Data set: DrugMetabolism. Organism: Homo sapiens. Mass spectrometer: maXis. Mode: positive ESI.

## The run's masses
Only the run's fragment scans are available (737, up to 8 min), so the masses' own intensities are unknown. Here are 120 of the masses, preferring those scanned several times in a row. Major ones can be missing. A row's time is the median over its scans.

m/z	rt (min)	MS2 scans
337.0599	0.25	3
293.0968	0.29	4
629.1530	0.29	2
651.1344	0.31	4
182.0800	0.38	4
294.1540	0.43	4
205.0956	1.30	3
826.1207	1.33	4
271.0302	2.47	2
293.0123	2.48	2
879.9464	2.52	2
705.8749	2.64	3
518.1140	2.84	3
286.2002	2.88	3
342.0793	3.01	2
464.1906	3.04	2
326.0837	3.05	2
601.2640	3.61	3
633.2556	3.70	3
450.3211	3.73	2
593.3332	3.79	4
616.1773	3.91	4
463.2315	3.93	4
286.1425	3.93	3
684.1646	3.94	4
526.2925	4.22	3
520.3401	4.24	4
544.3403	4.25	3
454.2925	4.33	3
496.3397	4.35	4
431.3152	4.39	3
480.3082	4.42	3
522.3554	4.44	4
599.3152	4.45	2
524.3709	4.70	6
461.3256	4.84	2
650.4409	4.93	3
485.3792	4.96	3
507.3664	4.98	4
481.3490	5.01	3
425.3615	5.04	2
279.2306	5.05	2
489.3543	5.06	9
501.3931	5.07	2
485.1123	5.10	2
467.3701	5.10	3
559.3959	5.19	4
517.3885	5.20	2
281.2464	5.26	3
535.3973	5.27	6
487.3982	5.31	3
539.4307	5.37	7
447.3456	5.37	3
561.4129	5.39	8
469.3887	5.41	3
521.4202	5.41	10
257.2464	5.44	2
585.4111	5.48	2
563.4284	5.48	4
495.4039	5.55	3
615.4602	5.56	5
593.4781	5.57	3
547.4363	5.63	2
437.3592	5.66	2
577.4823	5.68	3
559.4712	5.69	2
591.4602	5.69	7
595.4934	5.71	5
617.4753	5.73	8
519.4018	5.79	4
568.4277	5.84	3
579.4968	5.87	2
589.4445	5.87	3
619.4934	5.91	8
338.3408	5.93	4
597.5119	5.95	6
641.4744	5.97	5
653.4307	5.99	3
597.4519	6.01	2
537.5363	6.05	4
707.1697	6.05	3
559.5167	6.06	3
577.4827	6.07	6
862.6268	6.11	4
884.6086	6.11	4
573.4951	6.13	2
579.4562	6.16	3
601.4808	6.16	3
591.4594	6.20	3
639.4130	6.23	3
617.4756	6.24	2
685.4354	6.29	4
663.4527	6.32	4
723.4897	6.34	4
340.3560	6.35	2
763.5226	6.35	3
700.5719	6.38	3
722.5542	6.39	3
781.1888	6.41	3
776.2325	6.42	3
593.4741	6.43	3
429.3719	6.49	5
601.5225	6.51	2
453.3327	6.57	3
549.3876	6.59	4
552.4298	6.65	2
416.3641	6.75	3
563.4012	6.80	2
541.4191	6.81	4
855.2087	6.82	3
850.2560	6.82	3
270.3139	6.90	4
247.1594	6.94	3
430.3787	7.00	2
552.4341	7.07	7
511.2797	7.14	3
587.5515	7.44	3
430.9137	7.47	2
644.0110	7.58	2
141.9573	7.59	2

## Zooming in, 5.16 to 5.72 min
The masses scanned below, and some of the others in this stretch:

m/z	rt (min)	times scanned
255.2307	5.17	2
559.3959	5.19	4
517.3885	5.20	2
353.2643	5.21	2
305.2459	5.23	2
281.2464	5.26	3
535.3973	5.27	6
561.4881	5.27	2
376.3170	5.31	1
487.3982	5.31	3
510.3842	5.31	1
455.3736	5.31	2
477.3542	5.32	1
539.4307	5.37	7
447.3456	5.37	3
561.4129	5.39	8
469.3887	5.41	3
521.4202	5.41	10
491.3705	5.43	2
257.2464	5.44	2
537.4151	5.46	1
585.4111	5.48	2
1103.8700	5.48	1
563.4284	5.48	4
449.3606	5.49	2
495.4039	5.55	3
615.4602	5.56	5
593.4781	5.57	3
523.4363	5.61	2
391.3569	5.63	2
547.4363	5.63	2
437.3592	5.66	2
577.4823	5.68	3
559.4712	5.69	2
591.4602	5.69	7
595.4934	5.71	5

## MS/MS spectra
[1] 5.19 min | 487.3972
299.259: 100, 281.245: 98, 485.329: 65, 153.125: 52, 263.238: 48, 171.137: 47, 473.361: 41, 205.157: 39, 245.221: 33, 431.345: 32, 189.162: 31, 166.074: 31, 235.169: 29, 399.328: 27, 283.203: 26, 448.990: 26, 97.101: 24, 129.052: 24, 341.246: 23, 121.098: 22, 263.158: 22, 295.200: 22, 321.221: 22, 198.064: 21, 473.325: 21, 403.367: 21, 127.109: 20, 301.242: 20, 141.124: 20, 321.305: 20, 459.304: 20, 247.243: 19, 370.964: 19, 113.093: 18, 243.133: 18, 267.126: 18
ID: Best ion formula, uncertain: C28H55O6+. A better scan would help confirm this.

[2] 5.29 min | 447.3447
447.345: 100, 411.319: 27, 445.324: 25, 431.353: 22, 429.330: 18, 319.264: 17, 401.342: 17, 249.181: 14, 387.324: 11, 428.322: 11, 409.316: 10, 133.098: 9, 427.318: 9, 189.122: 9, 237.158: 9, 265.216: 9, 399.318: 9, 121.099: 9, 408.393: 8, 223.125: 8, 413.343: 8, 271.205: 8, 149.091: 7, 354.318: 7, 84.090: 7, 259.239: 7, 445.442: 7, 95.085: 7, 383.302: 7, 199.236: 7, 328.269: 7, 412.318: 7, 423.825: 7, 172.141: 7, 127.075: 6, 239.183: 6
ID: Best ion formula, uncertain: C28H47O4+.

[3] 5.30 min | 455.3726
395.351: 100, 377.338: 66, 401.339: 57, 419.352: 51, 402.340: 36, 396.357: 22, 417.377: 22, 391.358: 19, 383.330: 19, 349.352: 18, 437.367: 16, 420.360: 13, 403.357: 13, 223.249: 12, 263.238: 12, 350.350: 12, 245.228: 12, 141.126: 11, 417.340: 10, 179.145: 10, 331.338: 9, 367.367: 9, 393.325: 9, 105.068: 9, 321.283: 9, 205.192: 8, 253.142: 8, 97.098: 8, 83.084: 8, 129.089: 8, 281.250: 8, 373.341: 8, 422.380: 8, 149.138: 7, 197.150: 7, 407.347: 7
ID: Best ion formula, uncertain: C27H51O5+. A better scan would help confirm this. Estimated probability 0.77.
Peak formulas, by exact mass: 83.084: C6H11+ | 105.068: C8H9+ | 129.089: C7H13O2+ | 141.126: C9H17O+ | 197.150: C12H21O2+ | 205.192: C15H25+ | 373.341: C26H45O+ | 377.338: C25H45O2+ | 383.330: C27H43O+ | 391.358: C26H47O2+ | 395.351: C25H47O3+ | 401.339: C27H45O2+ | 407.347: C26H47O3+ | 419.352: C27H47O3+

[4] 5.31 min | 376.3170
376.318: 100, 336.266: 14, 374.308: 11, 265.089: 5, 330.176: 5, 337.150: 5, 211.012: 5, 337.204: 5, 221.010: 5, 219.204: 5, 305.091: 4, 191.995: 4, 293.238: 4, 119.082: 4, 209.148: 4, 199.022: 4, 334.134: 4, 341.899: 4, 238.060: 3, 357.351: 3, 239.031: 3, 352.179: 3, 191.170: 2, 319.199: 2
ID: Best ion formula, uncertain: C24H42NO2+. A better scan would help confirm this.

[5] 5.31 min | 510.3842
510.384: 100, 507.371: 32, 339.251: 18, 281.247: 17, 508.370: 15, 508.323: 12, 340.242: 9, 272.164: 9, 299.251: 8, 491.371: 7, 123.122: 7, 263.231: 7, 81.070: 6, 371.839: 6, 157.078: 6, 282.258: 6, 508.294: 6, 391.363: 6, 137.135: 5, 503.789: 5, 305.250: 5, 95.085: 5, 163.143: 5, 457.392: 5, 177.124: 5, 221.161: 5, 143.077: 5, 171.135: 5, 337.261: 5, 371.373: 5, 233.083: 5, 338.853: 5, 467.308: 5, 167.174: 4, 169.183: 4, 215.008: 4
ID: Best ion formula, uncertain: C30H53O6+. What was isolated is the M+1 isotope of that ion.

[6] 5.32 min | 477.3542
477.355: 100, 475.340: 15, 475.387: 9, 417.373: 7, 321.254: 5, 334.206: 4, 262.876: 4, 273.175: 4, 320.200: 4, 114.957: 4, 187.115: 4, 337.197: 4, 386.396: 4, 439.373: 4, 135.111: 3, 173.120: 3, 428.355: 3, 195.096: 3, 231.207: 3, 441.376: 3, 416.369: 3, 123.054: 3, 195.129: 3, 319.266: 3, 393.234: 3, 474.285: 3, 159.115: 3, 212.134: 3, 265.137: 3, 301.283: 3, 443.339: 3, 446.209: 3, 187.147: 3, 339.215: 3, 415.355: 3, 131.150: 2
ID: Best ion formula, uncertain: C27H50NaO5+. Another ion of the same compound would help confirm this.

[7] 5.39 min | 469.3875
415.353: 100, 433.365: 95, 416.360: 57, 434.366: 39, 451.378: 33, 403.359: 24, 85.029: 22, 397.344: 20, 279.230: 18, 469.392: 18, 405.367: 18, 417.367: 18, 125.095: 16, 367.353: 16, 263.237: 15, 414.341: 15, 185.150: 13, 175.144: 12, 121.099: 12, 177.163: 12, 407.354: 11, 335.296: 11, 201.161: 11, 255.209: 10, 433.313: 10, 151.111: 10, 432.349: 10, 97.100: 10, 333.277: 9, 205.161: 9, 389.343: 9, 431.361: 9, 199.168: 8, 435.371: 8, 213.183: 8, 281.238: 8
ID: Best ion formula, uncertain: C28H53O5+. Estimated probability 0.80.
Peak formulas, by exact mass: 85.029: C4H5O2+ | 97.100: C7H13+ | 121.099: C9H13+ | 125.095: C8H13O+ | 151.111: C10H15O+ | 177.163: C13H21+ | 185.150: C11H21O2+ | 199.168: C12H23O2+ | 201.161: C15H21+ | 213.183: C13H25O2+ | 255.209: C19H27+ | 263.237: C18H31O+ | 279.230: C18H31O2+ | 367.353: C24H47O2+ | 397.344: C28H45O+ | 405.367: C27H49O2+ | 415.353: C28H47O2+ | 433.365: C28H49O3+ | 451.378: C28H51O4+

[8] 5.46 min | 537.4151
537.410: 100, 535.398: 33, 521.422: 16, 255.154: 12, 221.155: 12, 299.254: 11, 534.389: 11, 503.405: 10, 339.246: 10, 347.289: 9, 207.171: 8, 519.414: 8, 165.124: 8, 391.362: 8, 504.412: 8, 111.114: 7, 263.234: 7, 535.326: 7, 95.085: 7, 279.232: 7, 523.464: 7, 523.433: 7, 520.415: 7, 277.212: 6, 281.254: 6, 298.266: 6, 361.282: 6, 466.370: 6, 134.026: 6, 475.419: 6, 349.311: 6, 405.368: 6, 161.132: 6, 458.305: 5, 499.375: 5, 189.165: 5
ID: Fragments with one fitting formula: 95.085 C7H11+.

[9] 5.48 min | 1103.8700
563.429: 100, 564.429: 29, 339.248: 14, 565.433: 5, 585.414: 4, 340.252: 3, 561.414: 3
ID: Best ion formula, uncertain: C64H120NaO12+. Another ion of the same compound would help confirm this. Much of the strong signal is not assigned to this ion.

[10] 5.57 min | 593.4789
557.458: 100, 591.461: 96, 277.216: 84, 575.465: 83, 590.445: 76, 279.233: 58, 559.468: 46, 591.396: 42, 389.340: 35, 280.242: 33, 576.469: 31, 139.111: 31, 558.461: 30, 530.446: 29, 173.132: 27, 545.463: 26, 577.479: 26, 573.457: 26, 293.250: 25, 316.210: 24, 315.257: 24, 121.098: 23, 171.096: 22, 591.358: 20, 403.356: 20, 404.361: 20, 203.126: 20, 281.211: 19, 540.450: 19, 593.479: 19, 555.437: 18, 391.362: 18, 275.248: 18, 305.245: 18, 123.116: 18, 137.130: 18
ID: Ion formula C36H65O6+; adduct and structure open. A better scan would help confirm this.

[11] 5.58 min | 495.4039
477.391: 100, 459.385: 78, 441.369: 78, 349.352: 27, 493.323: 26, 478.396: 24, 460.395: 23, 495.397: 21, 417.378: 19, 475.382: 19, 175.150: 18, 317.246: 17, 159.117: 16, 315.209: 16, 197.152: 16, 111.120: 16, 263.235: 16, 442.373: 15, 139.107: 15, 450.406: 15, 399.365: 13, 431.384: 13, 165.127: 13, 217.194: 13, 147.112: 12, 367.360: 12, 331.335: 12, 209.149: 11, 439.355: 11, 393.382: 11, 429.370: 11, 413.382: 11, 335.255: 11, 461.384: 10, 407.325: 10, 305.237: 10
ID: Best ion formula, uncertain: C30H55O5+.

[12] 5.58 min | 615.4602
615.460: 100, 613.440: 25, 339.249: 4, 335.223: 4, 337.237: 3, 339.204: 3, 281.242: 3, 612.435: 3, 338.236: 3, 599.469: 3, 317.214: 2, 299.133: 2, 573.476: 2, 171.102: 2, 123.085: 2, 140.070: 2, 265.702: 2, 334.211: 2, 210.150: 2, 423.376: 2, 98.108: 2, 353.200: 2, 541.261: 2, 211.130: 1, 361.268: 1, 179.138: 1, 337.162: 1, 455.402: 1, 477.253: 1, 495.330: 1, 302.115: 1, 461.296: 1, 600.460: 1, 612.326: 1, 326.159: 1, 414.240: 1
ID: Best ion formula, uncertain: C38H63O6+. A better scan would help confirm this.

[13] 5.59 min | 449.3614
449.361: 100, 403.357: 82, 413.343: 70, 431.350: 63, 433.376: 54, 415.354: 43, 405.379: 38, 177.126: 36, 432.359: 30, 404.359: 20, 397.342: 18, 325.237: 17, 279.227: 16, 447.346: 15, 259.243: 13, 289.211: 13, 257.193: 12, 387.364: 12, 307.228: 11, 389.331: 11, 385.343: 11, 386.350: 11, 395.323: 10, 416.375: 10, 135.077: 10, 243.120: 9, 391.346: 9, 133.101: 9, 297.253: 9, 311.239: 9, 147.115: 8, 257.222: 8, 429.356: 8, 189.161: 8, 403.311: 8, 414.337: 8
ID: Best ion formula, uncertain: C28H49O4+. A better scan would help confirm this.

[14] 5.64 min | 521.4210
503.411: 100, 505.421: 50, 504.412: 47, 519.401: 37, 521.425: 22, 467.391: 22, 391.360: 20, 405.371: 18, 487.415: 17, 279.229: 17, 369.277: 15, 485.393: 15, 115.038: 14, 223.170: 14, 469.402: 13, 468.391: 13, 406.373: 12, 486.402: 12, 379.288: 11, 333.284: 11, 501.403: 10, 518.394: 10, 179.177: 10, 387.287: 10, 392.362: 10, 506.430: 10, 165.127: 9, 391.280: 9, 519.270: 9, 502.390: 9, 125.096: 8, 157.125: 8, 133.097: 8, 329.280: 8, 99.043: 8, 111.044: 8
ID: Best ion formula, uncertain: C32H57O5+. A better scan would help confirm this. Estimated probability 0.87.
Candidates for C32H56O5 [M+H]+, with the chance of each: 0.06 CCCCCCCCOC(=O)CCC(C)C1CCC2C3C(O)CC4CC(O)CCC4(C)C3CC(O)C12C | 0.04 CC(C)CCCCCOC(=O)CCC(C)C1CCC2C3C(O)CC4CC(O)CCC4(C)C3CC(O)C12C | 0.90 something else
Peak formulas, by exact mass: 99.043: C5H7O2+ | 111.044: C6H7O2+ | 115.038: C5H7O3+ | 125.096: C8H13O+ | 165.127: C11H17O+ | 179.177: C13H23+ | 223.170: C14H23O2+ | 279.229: C18H31O2+ | 329.280: C23H37O+ | 391.280: C24H39O4+ | 405.371: C27H49O2+ | 485.393: C32H53O3+ | 503.411: C32H55O4+

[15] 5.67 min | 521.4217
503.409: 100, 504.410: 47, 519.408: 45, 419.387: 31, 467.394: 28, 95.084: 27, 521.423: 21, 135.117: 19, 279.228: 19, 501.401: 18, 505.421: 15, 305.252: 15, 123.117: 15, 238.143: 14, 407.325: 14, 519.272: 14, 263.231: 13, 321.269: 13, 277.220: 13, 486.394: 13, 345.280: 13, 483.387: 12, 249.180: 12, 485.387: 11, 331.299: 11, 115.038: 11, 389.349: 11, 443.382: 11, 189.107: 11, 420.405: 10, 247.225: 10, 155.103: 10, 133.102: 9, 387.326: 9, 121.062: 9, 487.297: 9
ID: Best ion formula, uncertain: C32H57O5+. A better scan would help confirm this. Estimated probability 0.88.
Candidates for C32H56O5 [M+H]+, with the chance of each: 0.06 CCCCCCCCOC(=O)CCC(C)C1CCC2C3C(O)CC4CC(O)CCC4(C)C3CC(O)C12C | 0.04 CC(C)CCCCCOC(=O)CCC(C)C1CCC2C3C(O)CC4CC(O)CCC4(C)C3CC(O)C12C | 0.90 something else
Peak formulas, by exact mass: 95.084: C7H11+ | 115.038: C5H7O3+ | 123.117: C9H15+ | 133.102: C10H13+ | 135.117: C10H15+ | 247.225: C14H31O3+ | 279.228: C18H31O2+ | 331.299: C23H39O+ | 387.326: C26H43O2+ | 407.325: C29H43O+ | 419.387: C28H51O2+ | 443.382: C30H51O2+ | 503.409: C32H55O4+

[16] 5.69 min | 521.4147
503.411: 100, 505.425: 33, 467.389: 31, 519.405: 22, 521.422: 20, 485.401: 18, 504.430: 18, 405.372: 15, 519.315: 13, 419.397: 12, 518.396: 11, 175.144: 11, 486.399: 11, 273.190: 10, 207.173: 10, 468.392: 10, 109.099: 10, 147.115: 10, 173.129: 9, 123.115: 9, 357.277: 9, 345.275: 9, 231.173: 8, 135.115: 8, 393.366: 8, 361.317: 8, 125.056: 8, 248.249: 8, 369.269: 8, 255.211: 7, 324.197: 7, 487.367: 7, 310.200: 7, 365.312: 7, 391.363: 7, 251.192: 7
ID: Best ion formula, uncertain: C32H57O5+. A better scan would help confirm this. Estimated probability 0.84.
Peak formulas, by exact mass: 109.099: C8H13+ | 123.115: C9H15+ | 135.115: C10H15+ | 147.115: C11H15+ | 173.129: C13H17+ | 207.173: C14H23O+ | 231.173: C16H23O+ | 255.211: C19H27+ | 345.275: C23H37O2+ | 393.366: C26H49O2+ | 405.372: C27H49O2+ | 467.389: C32H51O2+ | 503.411: C32H55O4+

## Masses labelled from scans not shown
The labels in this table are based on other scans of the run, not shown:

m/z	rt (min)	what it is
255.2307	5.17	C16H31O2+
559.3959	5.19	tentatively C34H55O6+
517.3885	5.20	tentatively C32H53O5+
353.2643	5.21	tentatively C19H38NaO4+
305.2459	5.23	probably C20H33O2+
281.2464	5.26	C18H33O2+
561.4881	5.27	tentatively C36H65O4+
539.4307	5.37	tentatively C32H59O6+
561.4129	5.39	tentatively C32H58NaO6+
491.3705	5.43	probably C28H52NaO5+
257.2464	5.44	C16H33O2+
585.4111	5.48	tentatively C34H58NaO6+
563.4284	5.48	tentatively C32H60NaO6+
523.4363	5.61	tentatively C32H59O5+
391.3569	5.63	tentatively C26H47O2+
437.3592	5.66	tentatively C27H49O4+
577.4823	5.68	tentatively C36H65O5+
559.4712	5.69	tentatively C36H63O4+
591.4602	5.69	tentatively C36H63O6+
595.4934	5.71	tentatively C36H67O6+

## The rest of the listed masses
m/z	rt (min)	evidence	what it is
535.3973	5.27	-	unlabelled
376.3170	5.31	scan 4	tentatively C24H42NO2+
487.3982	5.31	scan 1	tentatively C28H55O6+
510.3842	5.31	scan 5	perhaps an isotope peak of C30H53O6+
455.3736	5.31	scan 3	tentatively C27H51O5+
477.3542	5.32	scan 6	tentatively C27H50NaO5+
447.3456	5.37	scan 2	tentatively C28H47O4+
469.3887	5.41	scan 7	tentatively C28H53O5+
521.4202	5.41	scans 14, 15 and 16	tentatively C32H57O5+
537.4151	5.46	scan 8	unlabelled
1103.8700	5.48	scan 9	tentatively C64H120NaO12+ (the spectrum may be mixed)
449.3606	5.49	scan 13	tentatively C28H49O4+
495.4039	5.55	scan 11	tentatively C30H55O5+
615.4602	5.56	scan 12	tentatively C38H63O6+
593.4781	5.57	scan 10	probably C36H65O6+
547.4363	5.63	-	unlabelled